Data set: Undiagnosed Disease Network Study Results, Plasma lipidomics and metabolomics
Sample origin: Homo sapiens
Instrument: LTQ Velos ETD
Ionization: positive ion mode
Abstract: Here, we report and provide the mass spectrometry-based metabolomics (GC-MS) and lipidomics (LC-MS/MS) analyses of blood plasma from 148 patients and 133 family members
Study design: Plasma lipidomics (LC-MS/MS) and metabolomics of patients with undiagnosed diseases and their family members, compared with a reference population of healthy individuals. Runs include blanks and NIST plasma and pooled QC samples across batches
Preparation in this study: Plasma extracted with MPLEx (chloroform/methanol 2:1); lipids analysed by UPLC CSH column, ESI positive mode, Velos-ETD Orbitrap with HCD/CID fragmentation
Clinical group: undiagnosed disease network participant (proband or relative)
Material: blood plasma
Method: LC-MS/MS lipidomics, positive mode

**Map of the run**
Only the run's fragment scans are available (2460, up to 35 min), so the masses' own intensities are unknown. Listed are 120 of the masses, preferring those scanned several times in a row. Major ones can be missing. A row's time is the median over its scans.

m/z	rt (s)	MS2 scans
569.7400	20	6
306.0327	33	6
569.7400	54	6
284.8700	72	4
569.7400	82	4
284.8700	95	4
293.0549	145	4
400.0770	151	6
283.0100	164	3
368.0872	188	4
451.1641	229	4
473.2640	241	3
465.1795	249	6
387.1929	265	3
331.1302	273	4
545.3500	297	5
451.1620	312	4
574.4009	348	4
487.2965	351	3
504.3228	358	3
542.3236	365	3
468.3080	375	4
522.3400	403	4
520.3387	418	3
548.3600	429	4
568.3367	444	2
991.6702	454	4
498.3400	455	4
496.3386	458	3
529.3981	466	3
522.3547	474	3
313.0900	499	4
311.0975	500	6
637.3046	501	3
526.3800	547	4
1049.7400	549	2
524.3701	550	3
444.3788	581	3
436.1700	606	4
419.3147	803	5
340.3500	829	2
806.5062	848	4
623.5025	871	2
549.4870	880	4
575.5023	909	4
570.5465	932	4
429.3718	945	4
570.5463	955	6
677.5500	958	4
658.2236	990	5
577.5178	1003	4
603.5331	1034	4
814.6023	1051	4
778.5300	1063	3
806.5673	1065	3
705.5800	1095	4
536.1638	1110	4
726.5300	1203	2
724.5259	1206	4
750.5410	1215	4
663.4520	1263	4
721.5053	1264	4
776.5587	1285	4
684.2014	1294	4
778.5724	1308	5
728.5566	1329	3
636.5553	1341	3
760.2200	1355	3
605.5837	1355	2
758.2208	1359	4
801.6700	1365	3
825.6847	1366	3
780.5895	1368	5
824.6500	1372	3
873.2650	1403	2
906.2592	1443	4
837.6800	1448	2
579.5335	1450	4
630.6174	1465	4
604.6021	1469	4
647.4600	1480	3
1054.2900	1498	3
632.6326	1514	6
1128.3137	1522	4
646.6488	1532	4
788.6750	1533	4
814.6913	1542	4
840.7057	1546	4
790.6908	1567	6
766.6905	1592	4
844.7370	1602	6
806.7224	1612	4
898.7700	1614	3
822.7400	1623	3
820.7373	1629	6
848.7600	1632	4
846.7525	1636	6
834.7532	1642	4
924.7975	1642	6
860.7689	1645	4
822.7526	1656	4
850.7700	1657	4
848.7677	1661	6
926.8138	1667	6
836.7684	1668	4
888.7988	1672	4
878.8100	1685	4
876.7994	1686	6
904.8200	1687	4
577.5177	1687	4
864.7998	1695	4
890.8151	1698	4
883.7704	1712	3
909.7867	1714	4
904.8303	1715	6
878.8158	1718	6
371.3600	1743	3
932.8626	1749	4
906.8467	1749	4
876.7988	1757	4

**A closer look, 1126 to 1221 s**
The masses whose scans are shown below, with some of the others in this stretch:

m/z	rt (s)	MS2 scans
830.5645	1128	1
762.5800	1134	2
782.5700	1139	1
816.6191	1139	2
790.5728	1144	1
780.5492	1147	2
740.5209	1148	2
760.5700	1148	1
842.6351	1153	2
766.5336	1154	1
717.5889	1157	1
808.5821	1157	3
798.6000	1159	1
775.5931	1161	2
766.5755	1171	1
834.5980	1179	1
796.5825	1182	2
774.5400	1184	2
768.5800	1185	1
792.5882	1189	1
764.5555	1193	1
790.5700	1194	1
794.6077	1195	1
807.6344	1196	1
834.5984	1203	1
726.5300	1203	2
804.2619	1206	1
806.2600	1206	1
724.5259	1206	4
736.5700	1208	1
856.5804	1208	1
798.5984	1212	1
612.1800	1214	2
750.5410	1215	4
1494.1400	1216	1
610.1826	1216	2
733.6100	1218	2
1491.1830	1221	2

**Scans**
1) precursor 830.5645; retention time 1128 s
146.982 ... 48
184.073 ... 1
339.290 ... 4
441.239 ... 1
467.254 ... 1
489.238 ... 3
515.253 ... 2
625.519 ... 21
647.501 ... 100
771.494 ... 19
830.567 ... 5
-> Likely formula C46H82NO8P ([M+Na]+, ion C46H82NNaO8P+). Class: Glycerophospholipids.
Assigned peaks: 146.982 = C2H5NaO4P+ | 339.290 = C21H39O3+ | 625.519 = C41H69O4+ | 771.494 = C43H73NaO8P+ (loss of C3H9N) | 830.567 = precursor

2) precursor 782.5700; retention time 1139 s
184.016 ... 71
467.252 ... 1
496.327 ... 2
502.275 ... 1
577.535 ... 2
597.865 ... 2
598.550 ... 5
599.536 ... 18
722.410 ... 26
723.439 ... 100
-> Best ion formula, uncertain: C44H81NO8P+. A better scan would help confirm this. Much of the strong signal is not assigned to this ion.

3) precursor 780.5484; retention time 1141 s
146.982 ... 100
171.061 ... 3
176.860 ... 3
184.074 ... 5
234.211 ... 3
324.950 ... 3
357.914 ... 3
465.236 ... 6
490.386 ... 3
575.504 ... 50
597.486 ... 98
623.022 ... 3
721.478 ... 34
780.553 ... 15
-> Likely formula C42H80NO8P ([M+Na]+, ion C42H80NNaO8P+). Class: Glycerophospholipids.
Assigned peaks: 146.982 = C2H5NaO4P+ | 465.236 = C23H39NaO6P+ | 575.504 = C37H67O4+ | 721.478 = C39H71NaO8P+ (loss of C3H9N) | 780.553 = precursor

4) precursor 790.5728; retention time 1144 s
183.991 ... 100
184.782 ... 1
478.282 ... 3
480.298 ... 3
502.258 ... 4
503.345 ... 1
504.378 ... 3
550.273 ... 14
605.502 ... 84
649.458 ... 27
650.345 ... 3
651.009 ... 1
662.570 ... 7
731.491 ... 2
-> Best ion formula, uncertain: C46H81NO7P+. Class: Glycerophospholipids. A better scan would help confirm this.
Assigned peaks: 183.991 = C7H5O4P+• | 649.458 = C38H66O6P+

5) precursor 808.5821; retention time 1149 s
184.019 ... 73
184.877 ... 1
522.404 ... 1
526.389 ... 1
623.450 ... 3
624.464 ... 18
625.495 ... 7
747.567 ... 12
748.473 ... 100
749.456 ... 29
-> Ion formula C46H83NO8P+; adduct and structure open. A better scan would help confirm this. Much of the strong signal is not assigned to this ion.

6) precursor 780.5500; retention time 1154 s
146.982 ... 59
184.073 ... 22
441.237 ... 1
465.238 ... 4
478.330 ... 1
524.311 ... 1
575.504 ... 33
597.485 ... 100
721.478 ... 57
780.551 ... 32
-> Likely formula C42H80NO8P ([M+Na]+, ion C42H80NNaO8P+). Class: Glycerophospholipids.
Assigned peaks: 146.982 = C2H5NaO4P+ | 575.504 = C37H67O4+ | 721.478 = C39H71NaO8P+ (loss of C3H9N) | 780.551 = precursor

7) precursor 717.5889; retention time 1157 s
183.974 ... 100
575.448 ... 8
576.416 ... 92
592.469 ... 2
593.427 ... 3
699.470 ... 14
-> Best ion formula, uncertain: C40H82N2O6P+. A better scan would help confirm this. Much of the strong signal is not assigned to this ion.

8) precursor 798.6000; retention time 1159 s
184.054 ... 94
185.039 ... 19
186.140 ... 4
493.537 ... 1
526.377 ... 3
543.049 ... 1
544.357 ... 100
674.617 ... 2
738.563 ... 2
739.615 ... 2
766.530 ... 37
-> Best ion formula, uncertain: C45H85NO8P+. A better scan would help confirm this.

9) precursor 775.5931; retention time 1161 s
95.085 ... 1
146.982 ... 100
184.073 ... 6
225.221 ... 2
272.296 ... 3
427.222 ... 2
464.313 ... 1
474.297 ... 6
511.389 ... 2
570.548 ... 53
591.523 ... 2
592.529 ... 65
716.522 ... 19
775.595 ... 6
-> Best ion formula, uncertain: C42H84N2O8P+. A better scan would help confirm this.
Assigned peaks: 184.073 = C5H15NO4P+ | 474.297 = C24H45NO6P+ | 592.529 = C37H70NO4+ | 716.522 = C39H75NO8P+ (loss of C3H9N) | 775.595 = precursor

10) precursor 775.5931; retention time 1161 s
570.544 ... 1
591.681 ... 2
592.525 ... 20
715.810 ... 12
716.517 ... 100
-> Best ion formula, uncertain: C42H84N2O8P+. A better scan would help confirm this.

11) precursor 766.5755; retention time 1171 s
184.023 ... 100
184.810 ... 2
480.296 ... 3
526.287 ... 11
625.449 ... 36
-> Best ion formula, uncertain: C44H81NO7P+. A better scan would help confirm this.

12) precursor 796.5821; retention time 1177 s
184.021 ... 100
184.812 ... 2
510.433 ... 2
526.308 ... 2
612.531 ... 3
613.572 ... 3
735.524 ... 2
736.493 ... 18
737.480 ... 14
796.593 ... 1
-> Best ion formula, uncertain: C45H83NO8P+. A better scan would help confirm this.

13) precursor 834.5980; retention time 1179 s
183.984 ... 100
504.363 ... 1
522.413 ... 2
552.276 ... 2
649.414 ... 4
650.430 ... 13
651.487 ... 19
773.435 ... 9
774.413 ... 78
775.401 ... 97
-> Best ion formula, uncertain: C48H85NO8P+. A better scan would help confirm this. Much of the strong signal is not assigned to this ion.

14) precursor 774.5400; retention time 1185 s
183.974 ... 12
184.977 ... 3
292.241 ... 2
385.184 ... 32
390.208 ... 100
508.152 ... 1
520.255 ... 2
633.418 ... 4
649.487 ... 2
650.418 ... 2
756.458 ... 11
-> Ion formula C45H77NO7P+; adduct and structure open. A better scan would help confirm this.

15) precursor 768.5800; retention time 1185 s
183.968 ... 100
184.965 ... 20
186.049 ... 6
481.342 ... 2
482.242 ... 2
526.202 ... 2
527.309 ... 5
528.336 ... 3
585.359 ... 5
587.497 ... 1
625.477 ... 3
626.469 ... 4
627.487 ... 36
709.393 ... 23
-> Best ion formula, uncertain: C44H81NO7P+. What was isolated is the M+2 isotope of that ion.

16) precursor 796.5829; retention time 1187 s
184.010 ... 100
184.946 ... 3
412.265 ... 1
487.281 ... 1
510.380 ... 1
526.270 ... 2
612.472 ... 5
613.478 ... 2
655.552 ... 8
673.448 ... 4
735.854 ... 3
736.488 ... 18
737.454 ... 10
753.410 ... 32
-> Best ion formula, uncertain: C45H83NO8P+. A better scan would help confirm this.

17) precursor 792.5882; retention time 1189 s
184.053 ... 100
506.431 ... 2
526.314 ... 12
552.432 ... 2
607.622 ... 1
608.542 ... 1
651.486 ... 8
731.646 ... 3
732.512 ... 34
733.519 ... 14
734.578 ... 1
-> Tentatively the lipid PC 38:4 (C46H84NO8P, [M+H-H2O]+).
Assigned peaks: 732.512 = C43H73O7P+• | 733.519 = C43H74O7P+ (loss of C3H9N)

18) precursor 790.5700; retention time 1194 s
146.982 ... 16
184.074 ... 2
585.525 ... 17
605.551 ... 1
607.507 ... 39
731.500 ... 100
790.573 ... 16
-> Likely formula C44H82NO7P ([M+Na]+, ion C44H82NNaO7P+). Class: Glycerophospholipids.
Assigned peaks: 146.982 = C2H5NaO4P+ | 585.525 = C39H69O3+ | 731.500 = C41H73NaO7P+ (loss of C3H9N) | 790.573 = precursor

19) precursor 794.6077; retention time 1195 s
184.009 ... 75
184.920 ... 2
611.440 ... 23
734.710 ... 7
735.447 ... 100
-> Best ion formula, uncertain: C46H85NO7P+. A better scan would help confirm this. Much of the strong signal is not assigned to this ion.

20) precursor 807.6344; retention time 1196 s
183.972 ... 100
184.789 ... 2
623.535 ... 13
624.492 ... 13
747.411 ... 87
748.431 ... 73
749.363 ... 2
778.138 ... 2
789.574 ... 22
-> Best ion formula, uncertain: C47H88N2O6P+. A better scan would help confirm this. Much of the strong signal is not assigned to this ion.

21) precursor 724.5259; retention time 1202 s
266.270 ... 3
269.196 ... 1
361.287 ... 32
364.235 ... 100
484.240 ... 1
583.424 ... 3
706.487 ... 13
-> Best ion formula, uncertain: C41H75NO7P+. A better scan would help confirm this.

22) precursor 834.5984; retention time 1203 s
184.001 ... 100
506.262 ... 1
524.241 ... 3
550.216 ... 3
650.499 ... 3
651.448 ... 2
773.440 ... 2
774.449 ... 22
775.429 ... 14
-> Likely formula C48H84NO8P ([M+H]+, ion C48H85NO8P+). Class: Glycerophospholipids. A better scan would help confirm this.
Assigned peaks: 184.001 = C3H7NO6P+

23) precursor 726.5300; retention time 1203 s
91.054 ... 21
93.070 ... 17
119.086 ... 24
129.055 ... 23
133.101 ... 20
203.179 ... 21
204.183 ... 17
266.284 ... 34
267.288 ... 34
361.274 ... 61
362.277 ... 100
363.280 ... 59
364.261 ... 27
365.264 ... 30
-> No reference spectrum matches. No confident formula. Fragments with one fitting formula: 133.101 C10H13+, 129.055 C6H9O3+, 119.086 C9H11+, 93.070 C7H9+, 91.054 C7H7+.

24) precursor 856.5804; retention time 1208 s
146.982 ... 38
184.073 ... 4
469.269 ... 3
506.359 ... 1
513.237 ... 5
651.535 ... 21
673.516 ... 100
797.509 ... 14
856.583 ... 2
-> Appears at about the same time as scan 22, and the two masses fit one molecule, C48H84NO8P, as [M+H]+ there and [M+Na]+ here. Tentatively the lipid PC 40:6 (C48H84NO8P, [M+Na]+).
Assigned peaks: 146.982 = C2H5NaO4P+ | 513.237 = C27H39NaO6P+ | 797.509 = C45H75NaO8P+ (loss of C3H9N) | 856.583 = precursor

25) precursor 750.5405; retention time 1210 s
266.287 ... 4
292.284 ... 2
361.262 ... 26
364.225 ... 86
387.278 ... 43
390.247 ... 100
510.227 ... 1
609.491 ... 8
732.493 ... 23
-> Tentatively the lipid PE 38:4 (C43H78NO8P, [M+H-H2O]+). A better scan would help confirm this.
Assigned peaks: 361.262 = C22H35NO3+• | 364.225 = C17H35NO5P+ | 387.278 = C24H37NO3+•

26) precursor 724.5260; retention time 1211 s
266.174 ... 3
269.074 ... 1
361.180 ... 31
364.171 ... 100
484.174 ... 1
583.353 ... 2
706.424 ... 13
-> Best ion formula, uncertain: C41H75NO7P+. A better scan would help confirm this.

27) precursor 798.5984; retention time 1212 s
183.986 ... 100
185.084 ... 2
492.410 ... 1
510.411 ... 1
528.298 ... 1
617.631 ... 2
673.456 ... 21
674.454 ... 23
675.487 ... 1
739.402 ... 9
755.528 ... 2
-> Ion formula C45H85NO8P+; adduct and structure open. A better scan would help confirm this.

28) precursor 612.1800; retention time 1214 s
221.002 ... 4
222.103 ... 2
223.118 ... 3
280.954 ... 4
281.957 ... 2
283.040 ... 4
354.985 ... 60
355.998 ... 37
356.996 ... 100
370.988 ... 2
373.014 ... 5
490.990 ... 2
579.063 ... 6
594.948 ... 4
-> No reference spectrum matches. Ranked ion formulas (unconfirmed): C25H36NNaO13P+ 0.21.

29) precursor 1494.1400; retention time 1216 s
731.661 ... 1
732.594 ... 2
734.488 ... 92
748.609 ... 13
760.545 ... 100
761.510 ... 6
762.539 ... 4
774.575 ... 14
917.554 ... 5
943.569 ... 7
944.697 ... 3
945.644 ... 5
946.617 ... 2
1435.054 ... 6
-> Best ion formula, uncertain: C80H164N2NaO16P2+. Another ion of the same compound would help confirm this. Much of the strong signal is not assigned to this ion.

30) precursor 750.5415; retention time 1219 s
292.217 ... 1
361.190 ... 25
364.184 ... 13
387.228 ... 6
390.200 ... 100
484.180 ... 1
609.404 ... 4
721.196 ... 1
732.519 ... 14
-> Probably PE 38:4, C43H78NO8P, as [M+H-H2O]+. A better scan would help confirm this.
Assigned peaks: 387.228 = C20H36O5P+

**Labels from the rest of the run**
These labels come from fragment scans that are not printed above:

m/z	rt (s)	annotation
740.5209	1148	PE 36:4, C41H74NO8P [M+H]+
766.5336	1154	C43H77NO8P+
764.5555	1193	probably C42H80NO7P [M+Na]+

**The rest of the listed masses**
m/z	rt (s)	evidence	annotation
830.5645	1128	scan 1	probably C46H82NO8P [M+Na]+
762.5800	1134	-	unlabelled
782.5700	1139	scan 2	tentatively C44H81NO8P+ (the spectrum may be mixed)
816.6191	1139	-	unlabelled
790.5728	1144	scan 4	tentatively C46H81NO7P+
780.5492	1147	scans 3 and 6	probably C42H80NO8P [M+Na]+
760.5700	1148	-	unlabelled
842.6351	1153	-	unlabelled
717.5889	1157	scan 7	tentatively C40H82N2O6P+ (the spectrum may be mixed)
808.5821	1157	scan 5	probably C46H83NO8P+ (the spectrum may be mixed)
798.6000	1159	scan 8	tentatively C45H85NO8P+
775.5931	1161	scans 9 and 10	tentatively C42H84N2O8P+
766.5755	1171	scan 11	tentatively C44H81NO7P+
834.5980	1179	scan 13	tentatively C48H85NO8P+ (the spectrum may be mixed)
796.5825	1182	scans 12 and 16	tentatively C45H83NO8P+
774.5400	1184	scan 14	probably C45H77NO7P+
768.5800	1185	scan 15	perhaps an isotope peak of C44H81NO7P+
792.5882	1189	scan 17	tentatively PC 38:4, C46H84NO8P [M+H-H2O]+
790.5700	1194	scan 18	probably C44H82NO7P [M+Na]+
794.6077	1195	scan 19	tentatively C46H85NO7P+ (the spectrum may be mixed)
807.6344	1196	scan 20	tentatively C47H88N2O6P+ (the spectrum may be mixed)
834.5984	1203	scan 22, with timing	probably [M+H]+ of the molecule that gives 856.5804 (tentatively PC 40:6)
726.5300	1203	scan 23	unlabelled
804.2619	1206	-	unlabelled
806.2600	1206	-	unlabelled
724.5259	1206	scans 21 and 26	tentatively C41H75NO7P+
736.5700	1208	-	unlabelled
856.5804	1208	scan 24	tentatively PC 40:6, C48H84NO8P [M+Na]+
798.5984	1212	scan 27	probably C45H85NO8P+
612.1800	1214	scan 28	unlabelled
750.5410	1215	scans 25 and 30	likely PE 38:4, C43H78NO8P [M+H-H2O]+
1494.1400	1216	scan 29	tentatively C80H164N2NaO16P2+ (the spectrum may be mixed)
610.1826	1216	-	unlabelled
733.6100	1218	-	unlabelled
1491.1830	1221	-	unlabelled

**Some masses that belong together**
- At 1208 s, 2 masses probably come from one molecule, tentatively PC 40:6 (C48H84NO8P): 856.5804 [M+Na]+ and 834.5984 [M+H]+.